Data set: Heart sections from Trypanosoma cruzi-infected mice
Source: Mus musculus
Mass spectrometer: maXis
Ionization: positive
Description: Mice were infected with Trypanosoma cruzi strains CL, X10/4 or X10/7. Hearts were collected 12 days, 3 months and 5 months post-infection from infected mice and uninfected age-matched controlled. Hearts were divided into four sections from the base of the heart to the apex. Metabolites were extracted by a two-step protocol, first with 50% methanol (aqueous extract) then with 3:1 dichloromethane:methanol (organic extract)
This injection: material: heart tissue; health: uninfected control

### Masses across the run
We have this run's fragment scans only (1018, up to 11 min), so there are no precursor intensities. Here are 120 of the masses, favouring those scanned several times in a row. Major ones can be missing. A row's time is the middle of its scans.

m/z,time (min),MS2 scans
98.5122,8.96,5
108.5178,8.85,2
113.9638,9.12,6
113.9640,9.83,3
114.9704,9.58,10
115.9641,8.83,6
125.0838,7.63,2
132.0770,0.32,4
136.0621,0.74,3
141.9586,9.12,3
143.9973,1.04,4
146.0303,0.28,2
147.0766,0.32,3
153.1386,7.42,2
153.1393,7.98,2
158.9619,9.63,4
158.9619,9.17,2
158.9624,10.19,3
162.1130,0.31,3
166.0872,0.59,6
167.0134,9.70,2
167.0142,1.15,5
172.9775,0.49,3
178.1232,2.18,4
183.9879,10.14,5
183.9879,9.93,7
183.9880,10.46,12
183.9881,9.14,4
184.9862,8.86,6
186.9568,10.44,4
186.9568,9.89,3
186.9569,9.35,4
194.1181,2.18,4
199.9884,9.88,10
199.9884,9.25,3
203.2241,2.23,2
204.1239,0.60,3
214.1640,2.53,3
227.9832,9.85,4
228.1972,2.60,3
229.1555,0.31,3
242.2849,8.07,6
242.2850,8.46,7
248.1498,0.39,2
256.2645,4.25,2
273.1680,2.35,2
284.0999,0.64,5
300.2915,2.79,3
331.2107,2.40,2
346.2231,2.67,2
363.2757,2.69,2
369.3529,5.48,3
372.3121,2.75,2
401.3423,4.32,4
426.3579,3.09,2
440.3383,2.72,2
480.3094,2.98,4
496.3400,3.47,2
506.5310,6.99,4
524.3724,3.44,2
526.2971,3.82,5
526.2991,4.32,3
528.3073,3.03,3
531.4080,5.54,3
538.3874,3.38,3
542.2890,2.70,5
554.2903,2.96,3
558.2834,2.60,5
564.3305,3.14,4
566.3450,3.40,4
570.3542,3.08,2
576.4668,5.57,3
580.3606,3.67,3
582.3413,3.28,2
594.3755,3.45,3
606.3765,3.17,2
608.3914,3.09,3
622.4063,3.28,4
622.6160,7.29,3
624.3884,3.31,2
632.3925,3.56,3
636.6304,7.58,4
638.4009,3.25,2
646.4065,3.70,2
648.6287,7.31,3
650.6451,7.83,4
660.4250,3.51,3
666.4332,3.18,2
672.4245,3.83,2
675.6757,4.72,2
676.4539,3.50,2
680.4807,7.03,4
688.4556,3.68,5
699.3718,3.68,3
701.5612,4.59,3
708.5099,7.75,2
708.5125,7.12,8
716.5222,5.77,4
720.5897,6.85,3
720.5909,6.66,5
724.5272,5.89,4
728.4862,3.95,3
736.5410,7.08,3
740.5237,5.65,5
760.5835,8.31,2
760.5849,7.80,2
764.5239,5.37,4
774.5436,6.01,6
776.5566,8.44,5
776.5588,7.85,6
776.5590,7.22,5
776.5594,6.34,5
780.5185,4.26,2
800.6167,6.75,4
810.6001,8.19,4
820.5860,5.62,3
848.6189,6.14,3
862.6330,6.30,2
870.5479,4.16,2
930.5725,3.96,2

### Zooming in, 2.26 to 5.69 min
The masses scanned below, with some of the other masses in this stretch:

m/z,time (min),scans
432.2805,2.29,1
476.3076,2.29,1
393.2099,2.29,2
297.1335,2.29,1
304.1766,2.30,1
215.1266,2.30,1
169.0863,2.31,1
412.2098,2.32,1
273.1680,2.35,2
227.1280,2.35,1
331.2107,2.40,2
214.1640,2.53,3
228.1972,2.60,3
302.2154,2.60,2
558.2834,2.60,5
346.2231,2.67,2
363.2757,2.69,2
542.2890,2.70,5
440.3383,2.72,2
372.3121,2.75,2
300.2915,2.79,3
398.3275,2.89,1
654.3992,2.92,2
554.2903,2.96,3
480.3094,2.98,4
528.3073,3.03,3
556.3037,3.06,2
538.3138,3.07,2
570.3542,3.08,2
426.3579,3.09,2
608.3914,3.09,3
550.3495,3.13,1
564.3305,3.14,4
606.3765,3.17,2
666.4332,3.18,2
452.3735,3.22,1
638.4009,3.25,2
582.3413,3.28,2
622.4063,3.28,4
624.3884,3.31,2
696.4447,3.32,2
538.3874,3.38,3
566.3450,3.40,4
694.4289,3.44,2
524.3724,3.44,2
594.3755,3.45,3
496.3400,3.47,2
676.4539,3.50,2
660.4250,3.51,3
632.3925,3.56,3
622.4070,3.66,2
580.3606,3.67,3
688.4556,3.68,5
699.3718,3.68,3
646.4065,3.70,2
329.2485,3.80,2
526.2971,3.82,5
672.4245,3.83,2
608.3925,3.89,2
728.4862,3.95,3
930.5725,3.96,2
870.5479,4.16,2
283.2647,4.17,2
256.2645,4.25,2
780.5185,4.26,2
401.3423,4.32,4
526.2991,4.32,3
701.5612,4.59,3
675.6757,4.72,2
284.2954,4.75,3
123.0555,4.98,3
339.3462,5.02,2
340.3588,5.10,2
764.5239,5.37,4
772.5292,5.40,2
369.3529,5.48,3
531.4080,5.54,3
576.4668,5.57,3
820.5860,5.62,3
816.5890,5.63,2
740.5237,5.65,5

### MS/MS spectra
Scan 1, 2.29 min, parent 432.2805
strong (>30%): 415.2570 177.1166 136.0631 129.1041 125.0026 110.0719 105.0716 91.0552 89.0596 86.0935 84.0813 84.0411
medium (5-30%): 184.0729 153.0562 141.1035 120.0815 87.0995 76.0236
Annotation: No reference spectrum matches. No confident formula. Small ions: 120.0815 C8H10N+, 91.0552 C7H7+, 89.0596 C4H9O2+, 84.0813 C5H10N+. Often a marker: 120.0815 (phenylalanine immonium), 91.0552 (benzyl or tropylium), 89.0596 (polyethylene glycol unit); isomers are possible.

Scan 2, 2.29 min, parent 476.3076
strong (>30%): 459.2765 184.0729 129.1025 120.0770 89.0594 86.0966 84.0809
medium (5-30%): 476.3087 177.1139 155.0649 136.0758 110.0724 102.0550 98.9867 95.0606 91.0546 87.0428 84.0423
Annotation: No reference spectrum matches. No confident formula. Small ions: 129.1025 C6H13N2O+, 102.0550 C4H8NO2+, 95.0606 C5H7N2+, 91.0546 C7H7+, 89.0594 C4H9O2+, 87.0428 C4H7O2+, 86.0966 C5H12N+, 84.0809 C5H10N+. Often a marker: 91.0546 (benzyl or tropylium), 89.0594 (polyethylene glycol unit), 84.0809 (lysine or pipecolate immonium); isomers are possible.

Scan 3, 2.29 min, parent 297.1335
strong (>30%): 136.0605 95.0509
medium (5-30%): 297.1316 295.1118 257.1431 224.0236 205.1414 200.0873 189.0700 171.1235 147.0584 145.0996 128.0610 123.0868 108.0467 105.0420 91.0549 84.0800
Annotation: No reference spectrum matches. No confident formula. Small ions: 91.0549 C7H7+, 84.0800 C5H10N+. Often a marker: 91.0549 (benzyl or tropylium); isomers are possible.

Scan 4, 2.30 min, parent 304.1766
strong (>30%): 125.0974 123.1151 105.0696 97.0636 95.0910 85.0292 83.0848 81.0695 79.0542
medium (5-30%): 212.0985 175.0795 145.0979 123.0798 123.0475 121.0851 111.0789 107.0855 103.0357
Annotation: Tentative composition C14H26NO6+. The call may need more than this one scan.

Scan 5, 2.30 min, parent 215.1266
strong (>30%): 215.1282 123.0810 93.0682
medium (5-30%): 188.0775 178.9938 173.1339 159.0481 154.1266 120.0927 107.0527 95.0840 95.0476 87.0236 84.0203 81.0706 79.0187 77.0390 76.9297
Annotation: Tentative composition C11H19O4+. The call may need more than this one scan.

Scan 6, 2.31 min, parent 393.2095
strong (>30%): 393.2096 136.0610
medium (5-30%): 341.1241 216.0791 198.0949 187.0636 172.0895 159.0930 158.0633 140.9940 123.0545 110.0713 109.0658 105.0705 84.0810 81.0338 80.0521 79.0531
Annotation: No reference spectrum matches. No confident formula. Small ions: 105.0705 C8H9+, 84.0810 C5H10N+, 81.0338 C5H5O+. Often a marker: 84.0810 (lysine or pipecolate immonium); isomers are possible.

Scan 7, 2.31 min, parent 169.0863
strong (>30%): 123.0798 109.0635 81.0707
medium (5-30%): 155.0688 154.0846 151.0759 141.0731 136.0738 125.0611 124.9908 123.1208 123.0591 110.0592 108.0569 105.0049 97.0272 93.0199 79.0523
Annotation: C9H13O3+; most likely C9H12O3 as [M+H]+. No structure assigned.
Annotated peaks:
  155.0688 = C8H11O3+ loss of CH2
  151.0759 = C9H11O2+ loss of H2O
  123.0798 = C8H11O+ loss of CH2O2
  109.0635 = C7H9O+ loss of C2H4O2
  108.0569 = C7H8O+•
  97.0272 = C5H5O2+ loss of C4H8O
  81.0707 = C6H9+ loss of C3H4O3

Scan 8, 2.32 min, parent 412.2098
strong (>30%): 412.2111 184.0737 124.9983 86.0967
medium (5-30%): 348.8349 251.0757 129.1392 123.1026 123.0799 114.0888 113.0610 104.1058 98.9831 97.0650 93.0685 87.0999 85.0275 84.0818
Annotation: C17H35NO8P+; most likely C17H34NO8P as [M+H]+. No structure assigned. This scan alone may not settle the call.
Annotated peaks:
  412.2111 = C17H35NO8P+ precursor
  123.0799 = C8H11O+
  104.1058 = C5H14NO+
  98.9831 = H4O4P+
  97.0650 = C6H9O+
  93.0685 = C7H9+
  86.0967 = C5H12N+
  85.0275 = C4H5O2+

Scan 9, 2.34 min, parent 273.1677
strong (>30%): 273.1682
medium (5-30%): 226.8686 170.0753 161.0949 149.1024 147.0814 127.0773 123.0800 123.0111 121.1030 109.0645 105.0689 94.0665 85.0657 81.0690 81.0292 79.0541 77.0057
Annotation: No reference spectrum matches. No confident formula. Small ions: 79.0541 C6H7+.

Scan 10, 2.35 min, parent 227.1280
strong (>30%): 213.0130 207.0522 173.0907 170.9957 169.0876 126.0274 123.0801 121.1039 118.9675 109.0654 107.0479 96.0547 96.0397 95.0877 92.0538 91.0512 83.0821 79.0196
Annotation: Tentative composition C12H19O4+. Some main peaks are unassigned, so the spectrum may be mixed.

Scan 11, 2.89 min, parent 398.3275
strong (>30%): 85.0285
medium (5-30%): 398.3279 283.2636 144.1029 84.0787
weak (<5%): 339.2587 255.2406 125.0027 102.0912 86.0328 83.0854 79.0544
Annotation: Composition C23H44NO4+; not identified further. Likely class: Fatty Acyls.
Annotated peaks:
  398.3279 = C23H44NO4+ precursor
  283.2636 = C18H35O2+
  85.0285 = C4H5O2+
  83.0854 = C6H11+

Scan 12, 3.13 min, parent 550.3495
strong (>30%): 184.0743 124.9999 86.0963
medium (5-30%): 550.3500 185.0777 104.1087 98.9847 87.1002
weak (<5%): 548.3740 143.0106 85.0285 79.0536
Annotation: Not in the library, but it fragments like LPC 18:1 offset by +27.9949 = +CO. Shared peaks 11, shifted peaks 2. Ion C27H53NO8P+, neutral C27H52NO8P. The link is tentative.
Annotated peaks:
  550.3500 = C27H53NO8P+ precursor
  143.0106 = C2H8O5P+
  98.9847 = H4O4P+
  86.0963 = C5H12N+
  79.0536 = C6H7+

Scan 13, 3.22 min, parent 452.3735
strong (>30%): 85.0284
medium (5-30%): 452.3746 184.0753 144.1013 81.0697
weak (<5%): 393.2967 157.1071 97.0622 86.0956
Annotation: [M+H]+ of CAR 20:2, C27H49NO4 (rule-based lipid annotation).
Annotated peaks:
  452.3746 = C27H50NO4+ precursor
  144.1013 = C7H14NO2+
  86.0956 = C5H12N+
  85.0284 = C4H5O2+
  81.0697 = C6H9+

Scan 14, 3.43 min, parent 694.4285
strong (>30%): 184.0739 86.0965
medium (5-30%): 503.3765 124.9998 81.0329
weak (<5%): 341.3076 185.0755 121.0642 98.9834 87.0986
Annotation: Ion C34H65NO11P+; neutral C34H64NO11P, RDBE 4; structure open.
Annotated peaks:
  121.0642 = C8H9O+
  98.9834 = H4O4P+
  86.0965 = C5H12N+
  81.0329 = C5H5O+

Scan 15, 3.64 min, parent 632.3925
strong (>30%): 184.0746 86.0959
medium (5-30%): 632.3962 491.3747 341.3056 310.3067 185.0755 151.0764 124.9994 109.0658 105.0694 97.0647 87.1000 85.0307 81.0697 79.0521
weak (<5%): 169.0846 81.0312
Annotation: Composition C32H59NO9P+; not identified further.
Annotated peaks:
  632.3962 = C32H59NO9P+ precursor
  491.3747 = C30H51O5+
  341.3056 = C21H41O3+
  169.0846 = C9H13O3+
  105.0694 = C8H9+
  97.0647 = C6H9O+
  86.0959 = C5H12N+
  81.0697 = C6H9+

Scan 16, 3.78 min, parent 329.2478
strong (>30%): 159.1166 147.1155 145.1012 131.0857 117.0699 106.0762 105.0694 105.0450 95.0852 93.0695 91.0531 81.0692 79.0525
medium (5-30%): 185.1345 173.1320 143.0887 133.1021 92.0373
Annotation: Composition C22H33O2+; not identified further.
Annotated peaks:
  173.1320 = C13H17+
  159.1166 = C12H15+
  147.1155 = C11H15+
  145.1012 = C11H13+
  131.0857 = C10H11+
  117.0699 = C9H9+
  105.0694 = C8H9+
  95.0852 = C7H11+
  93.0695 = C7H9+
  91.0531 = C7H7+
  81.0692 = C6H9+

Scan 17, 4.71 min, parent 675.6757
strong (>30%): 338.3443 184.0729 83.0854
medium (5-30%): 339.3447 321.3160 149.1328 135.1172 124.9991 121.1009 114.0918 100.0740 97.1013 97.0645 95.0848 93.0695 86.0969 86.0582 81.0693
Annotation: Possibly a dimer of the ion at 338.3443. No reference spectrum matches. No confident formula. Small ions: 149.1328 C11H17+, 135.1172 C10H15+, 121.1009 C9H13+, 114.0918 C6H12NO+, 97.1013 C7H13+, 95.0848 C7H11+, 93.0695 C7H9+, 86.0969 C5H12N+, 83.0854 C6H11+, 81.0693 C6H9+.

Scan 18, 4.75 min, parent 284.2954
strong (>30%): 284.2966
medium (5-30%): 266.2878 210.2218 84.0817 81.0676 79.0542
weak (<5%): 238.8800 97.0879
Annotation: C18H38NO+; most likely C18H37NO as [M+H]+. No structure assigned.
Annotated peaks:
  284.2966 = C18H38NO+ precursor
  210.2218 = C14H28N+ loss of C4H10O
  84.0817 = C5H10N+
  79.0542 = C6H7+

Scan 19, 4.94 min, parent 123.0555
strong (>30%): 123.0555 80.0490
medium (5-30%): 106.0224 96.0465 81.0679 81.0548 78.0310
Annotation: Likely Nicotinamide, NC(=O)c1cccnc1 (C6H6N2O, [M+H]+). Likely class: Pyridines and derivatives. This scan alone may not settle the call.
Ranked candidates for C6H6N2O [M+H]+:
  81% Nicotinamide, NC(=O)c1cccnc1
  19% other
Annotated peaks:
  123.0555 = C6H7N2O+ precursor
  80.0490 = C5H6N+ loss of HNCO

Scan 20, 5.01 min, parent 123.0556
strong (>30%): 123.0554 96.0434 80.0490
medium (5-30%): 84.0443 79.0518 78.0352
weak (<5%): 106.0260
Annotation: Likely Nicotinamide, NC(=O)c1cccnc1 (C6H6N2O, [M+H]+). Likely class: Pyridines and derivatives.
Ranked candidates for C6H6N2O [M+H]+:
  89% Nicotinamide, NC(=O)c1cccnc1
  11% other
Annotated peaks:
  123.0554 = C6H7N2O+ precursor
  96.0434 = C5H6NO+ loss of HCN
  84.0443 = C4H6NO+ loss of C2HN
  80.0490 = C5H6N+ loss of HNCO

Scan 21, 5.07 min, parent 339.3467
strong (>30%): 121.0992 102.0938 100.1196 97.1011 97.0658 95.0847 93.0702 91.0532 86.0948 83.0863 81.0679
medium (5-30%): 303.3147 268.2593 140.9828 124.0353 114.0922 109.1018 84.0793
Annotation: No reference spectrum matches. No confident formula. Small ions: 114.0922 C6H12NO+, 109.1018 C8H13+, 97.1011 C7H13+, 95.0847 C7H11+, 93.0702 C7H9+, 83.0863 C6H11+.

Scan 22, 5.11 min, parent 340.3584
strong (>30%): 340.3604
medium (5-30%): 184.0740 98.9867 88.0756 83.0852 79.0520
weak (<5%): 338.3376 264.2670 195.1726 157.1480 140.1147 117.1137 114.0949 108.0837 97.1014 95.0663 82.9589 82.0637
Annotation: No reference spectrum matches. Candidate ion formulas, none certain: C22H46NO+ 0.47. Small ions: 117.1137 C4H13N4+, 97.1014 C7H13+, 88.0756 C4H10NO+, 83.0852 C6H11+.

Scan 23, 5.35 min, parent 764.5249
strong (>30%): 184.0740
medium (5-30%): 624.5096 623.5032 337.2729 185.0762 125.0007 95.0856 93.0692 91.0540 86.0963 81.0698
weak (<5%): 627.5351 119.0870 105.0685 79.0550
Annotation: Tentative composition C43H75NO8P+. Likely class: Glycerophospholipids.
Annotated peaks:
  624.5096 = C37H71NO4P+
  623.5032 = C41H67O4+
  337.2729 = C21H37O3+
  95.0856 = C7H11+
  93.0692 = C7H9+
  91.0540 = C7H7+
  86.0963 = C5H12N+
  81.0698 = C6H9+
  79.0550 = C6H7+

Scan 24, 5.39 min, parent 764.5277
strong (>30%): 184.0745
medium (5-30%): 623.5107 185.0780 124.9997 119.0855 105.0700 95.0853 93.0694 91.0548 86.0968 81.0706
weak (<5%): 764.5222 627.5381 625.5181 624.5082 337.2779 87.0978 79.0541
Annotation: Tentative composition C43H75NO8P+. This scan alone may not settle the call.
Annotated peaks:
  764.5222 = C43H75NO8P+ precursor
  624.5082 = C37H71NO4P+
  119.0855 = C9H11+
  105.0700 = C8H9+
  95.0853 = C7H11+
  93.0694 = C7H9+
  91.0548 = C7H7+
  86.0968 = C5H12N+
  81.0706 = C6H9+
  79.0541 = C6H7+

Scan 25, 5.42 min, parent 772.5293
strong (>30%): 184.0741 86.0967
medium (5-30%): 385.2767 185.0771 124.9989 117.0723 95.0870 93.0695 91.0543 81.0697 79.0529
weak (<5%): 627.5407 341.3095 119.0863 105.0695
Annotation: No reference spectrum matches. No confident formula. Small ions: 93.0695 C7H9+, 91.0543 C7H7+, 86.0967 C5H12N+, 81.0697 C6H9+.

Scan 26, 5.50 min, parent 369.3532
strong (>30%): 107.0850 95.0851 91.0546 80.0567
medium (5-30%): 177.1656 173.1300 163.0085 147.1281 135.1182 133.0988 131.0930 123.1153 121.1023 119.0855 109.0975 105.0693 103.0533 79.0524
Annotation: Tentative composition C27H45+.

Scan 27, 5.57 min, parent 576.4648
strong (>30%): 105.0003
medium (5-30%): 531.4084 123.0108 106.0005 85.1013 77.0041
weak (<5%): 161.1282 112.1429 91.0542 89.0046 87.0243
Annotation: Tentative composition C32H66NO5S+.
Ranked candidates for C32H62O5S [M+NH4]+:
  10% CCCCCCCCCCCCCCOC(=O)CCS(=O)CCC(=O)OCCCCCCCCCCCC (in silico)
  90% other
Annotated peaks:
  531.4084 = C30H59O5S+ loss of C2H7N
  123.0108 = C3H7O3S+
  105.0003 = C3H5O2S+
  91.0542 = C7H7+
  85.1013 = C6H13+

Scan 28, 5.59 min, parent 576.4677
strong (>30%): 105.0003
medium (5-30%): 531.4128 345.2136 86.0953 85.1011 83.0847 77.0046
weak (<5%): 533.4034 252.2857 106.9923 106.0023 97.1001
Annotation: Tentative composition C32H66NO5S+.
Ranked candidates for C32H62O5S [M+NH4]+:
  10% CCCCCCCCCCCCCCOC(=O)CCS(=O)CCC(=O)OCCCCCCCCCCCC (in silico)
  90% other
Annotated peaks:
  105.0003 = C3H5O2S+
  85.1011 = C6H13+
  83.0847 = C6H11+
  77.0046 = C2H5OS+

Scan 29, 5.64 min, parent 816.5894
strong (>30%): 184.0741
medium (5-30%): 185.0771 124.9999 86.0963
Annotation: Tentative composition C46H84NNaO7P+.
Annotated peaks:
  86.0963 = C5H12N+

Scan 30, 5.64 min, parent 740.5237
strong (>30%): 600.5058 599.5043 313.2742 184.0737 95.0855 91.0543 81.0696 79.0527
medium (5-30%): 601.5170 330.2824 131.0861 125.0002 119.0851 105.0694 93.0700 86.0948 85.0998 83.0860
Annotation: Tentative composition C41H75NO8P+. Likely class: Glycerophospholipids.
Annotated peaks:
  601.5170 = C39H69O4+
  599.5043 = C39H67O4+
  313.2742 = C19H37O3+
  131.0861 = C10H11+
  119.0851 = C9H11+
  105.0694 = C8H9+
  95.0855 = C7H11+
  93.0700 = C7H9+
  91.0543 = C7H7+
  83.0860 = C6H11+
  81.0696 = C6H9+

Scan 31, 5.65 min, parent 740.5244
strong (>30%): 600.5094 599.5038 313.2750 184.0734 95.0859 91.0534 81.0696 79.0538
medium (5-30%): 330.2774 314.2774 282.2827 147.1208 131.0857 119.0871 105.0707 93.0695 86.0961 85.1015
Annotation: Composition C41H75NO8P+; not identified further. Likely class: Glycerophospholipids. This scan alone may not settle the call.
Annotated peaks:
  599.5038 = C39H67O4+
  330.2774 = C22H36NO+
  131.0857 = C10H11+
  105.0707 = C8H9+
  95.0859 = C7H11+
  93.0695 = C7H9+
  91.0534 = C7H7+
  86.0961 = C5H12N+
  85.1015 = C6H13+
  81.0696 = C6H9+
  79.0538 = C6H7+

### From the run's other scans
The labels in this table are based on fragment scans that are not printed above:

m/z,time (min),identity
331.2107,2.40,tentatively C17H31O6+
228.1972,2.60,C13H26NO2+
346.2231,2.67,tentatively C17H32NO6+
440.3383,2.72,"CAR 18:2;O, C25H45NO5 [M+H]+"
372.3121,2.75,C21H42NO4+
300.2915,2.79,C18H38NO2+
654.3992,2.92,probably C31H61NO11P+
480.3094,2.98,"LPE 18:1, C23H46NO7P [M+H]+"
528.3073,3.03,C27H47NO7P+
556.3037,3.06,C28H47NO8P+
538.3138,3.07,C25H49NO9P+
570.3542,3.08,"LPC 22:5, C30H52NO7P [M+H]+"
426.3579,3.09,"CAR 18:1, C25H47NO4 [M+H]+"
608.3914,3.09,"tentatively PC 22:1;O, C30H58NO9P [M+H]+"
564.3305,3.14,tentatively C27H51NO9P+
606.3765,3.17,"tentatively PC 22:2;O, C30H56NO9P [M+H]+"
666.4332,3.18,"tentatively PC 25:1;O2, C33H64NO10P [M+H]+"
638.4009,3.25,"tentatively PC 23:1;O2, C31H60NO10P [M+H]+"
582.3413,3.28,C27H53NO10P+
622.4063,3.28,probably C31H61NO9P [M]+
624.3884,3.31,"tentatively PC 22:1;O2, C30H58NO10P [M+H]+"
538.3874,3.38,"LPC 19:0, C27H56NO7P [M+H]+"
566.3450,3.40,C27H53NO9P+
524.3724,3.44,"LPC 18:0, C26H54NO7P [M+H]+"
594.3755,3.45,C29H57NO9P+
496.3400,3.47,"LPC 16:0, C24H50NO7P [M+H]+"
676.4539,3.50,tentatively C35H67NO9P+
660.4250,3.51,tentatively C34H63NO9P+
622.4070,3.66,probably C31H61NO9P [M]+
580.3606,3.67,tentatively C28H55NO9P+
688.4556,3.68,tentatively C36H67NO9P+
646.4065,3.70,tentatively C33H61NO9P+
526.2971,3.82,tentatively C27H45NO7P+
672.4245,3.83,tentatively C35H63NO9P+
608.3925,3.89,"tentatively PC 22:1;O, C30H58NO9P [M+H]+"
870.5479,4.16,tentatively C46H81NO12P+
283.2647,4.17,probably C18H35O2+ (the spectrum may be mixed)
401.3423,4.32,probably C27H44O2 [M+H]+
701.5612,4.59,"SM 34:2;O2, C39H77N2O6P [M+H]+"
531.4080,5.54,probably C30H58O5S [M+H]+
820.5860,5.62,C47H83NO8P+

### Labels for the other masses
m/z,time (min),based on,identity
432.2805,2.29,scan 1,not assigned
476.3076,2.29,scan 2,not assigned
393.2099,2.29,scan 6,not assigned
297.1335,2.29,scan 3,not assigned
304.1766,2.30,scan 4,tentatively C14H26NO6+
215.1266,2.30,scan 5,tentatively C11H19O4+
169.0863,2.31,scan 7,probably C9H12O3 [M+H]+
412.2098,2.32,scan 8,probably C17H34NO8P [M+H]+
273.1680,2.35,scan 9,not assigned
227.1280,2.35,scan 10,tentatively C12H19O4+ (the spectrum may be mixed)
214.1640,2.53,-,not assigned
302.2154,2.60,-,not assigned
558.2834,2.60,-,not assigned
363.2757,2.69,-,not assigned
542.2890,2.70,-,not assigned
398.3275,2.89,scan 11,C23H44NO4+
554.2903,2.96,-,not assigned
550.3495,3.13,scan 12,C27H53NO8P+
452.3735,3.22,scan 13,"CAR 20:2, C27H49NO4 [M+H]+"
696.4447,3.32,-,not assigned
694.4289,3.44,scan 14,C34H65NO11P+
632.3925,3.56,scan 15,C32H59NO9P+
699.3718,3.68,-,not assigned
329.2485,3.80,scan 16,C22H33O2+
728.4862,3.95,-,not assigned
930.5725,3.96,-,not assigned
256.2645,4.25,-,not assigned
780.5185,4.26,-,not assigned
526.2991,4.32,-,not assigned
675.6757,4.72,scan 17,not assigned
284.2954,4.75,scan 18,probably C18H37NO [M+H]+
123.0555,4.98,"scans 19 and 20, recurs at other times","likely Nicotinamide, C6H6N2O [M+H]+ (perhaps background, or a peak's tail)"
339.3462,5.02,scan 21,not assigned
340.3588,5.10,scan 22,not assigned
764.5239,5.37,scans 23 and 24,tentatively C43H75NO8P+
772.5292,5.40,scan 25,not assigned
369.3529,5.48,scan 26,tentatively C27H45+
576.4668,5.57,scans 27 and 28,tentatively C32H66NO5S+
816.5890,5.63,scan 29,tentatively C46H84NNaO7P+
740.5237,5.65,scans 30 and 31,tentatively C41H75NO8P+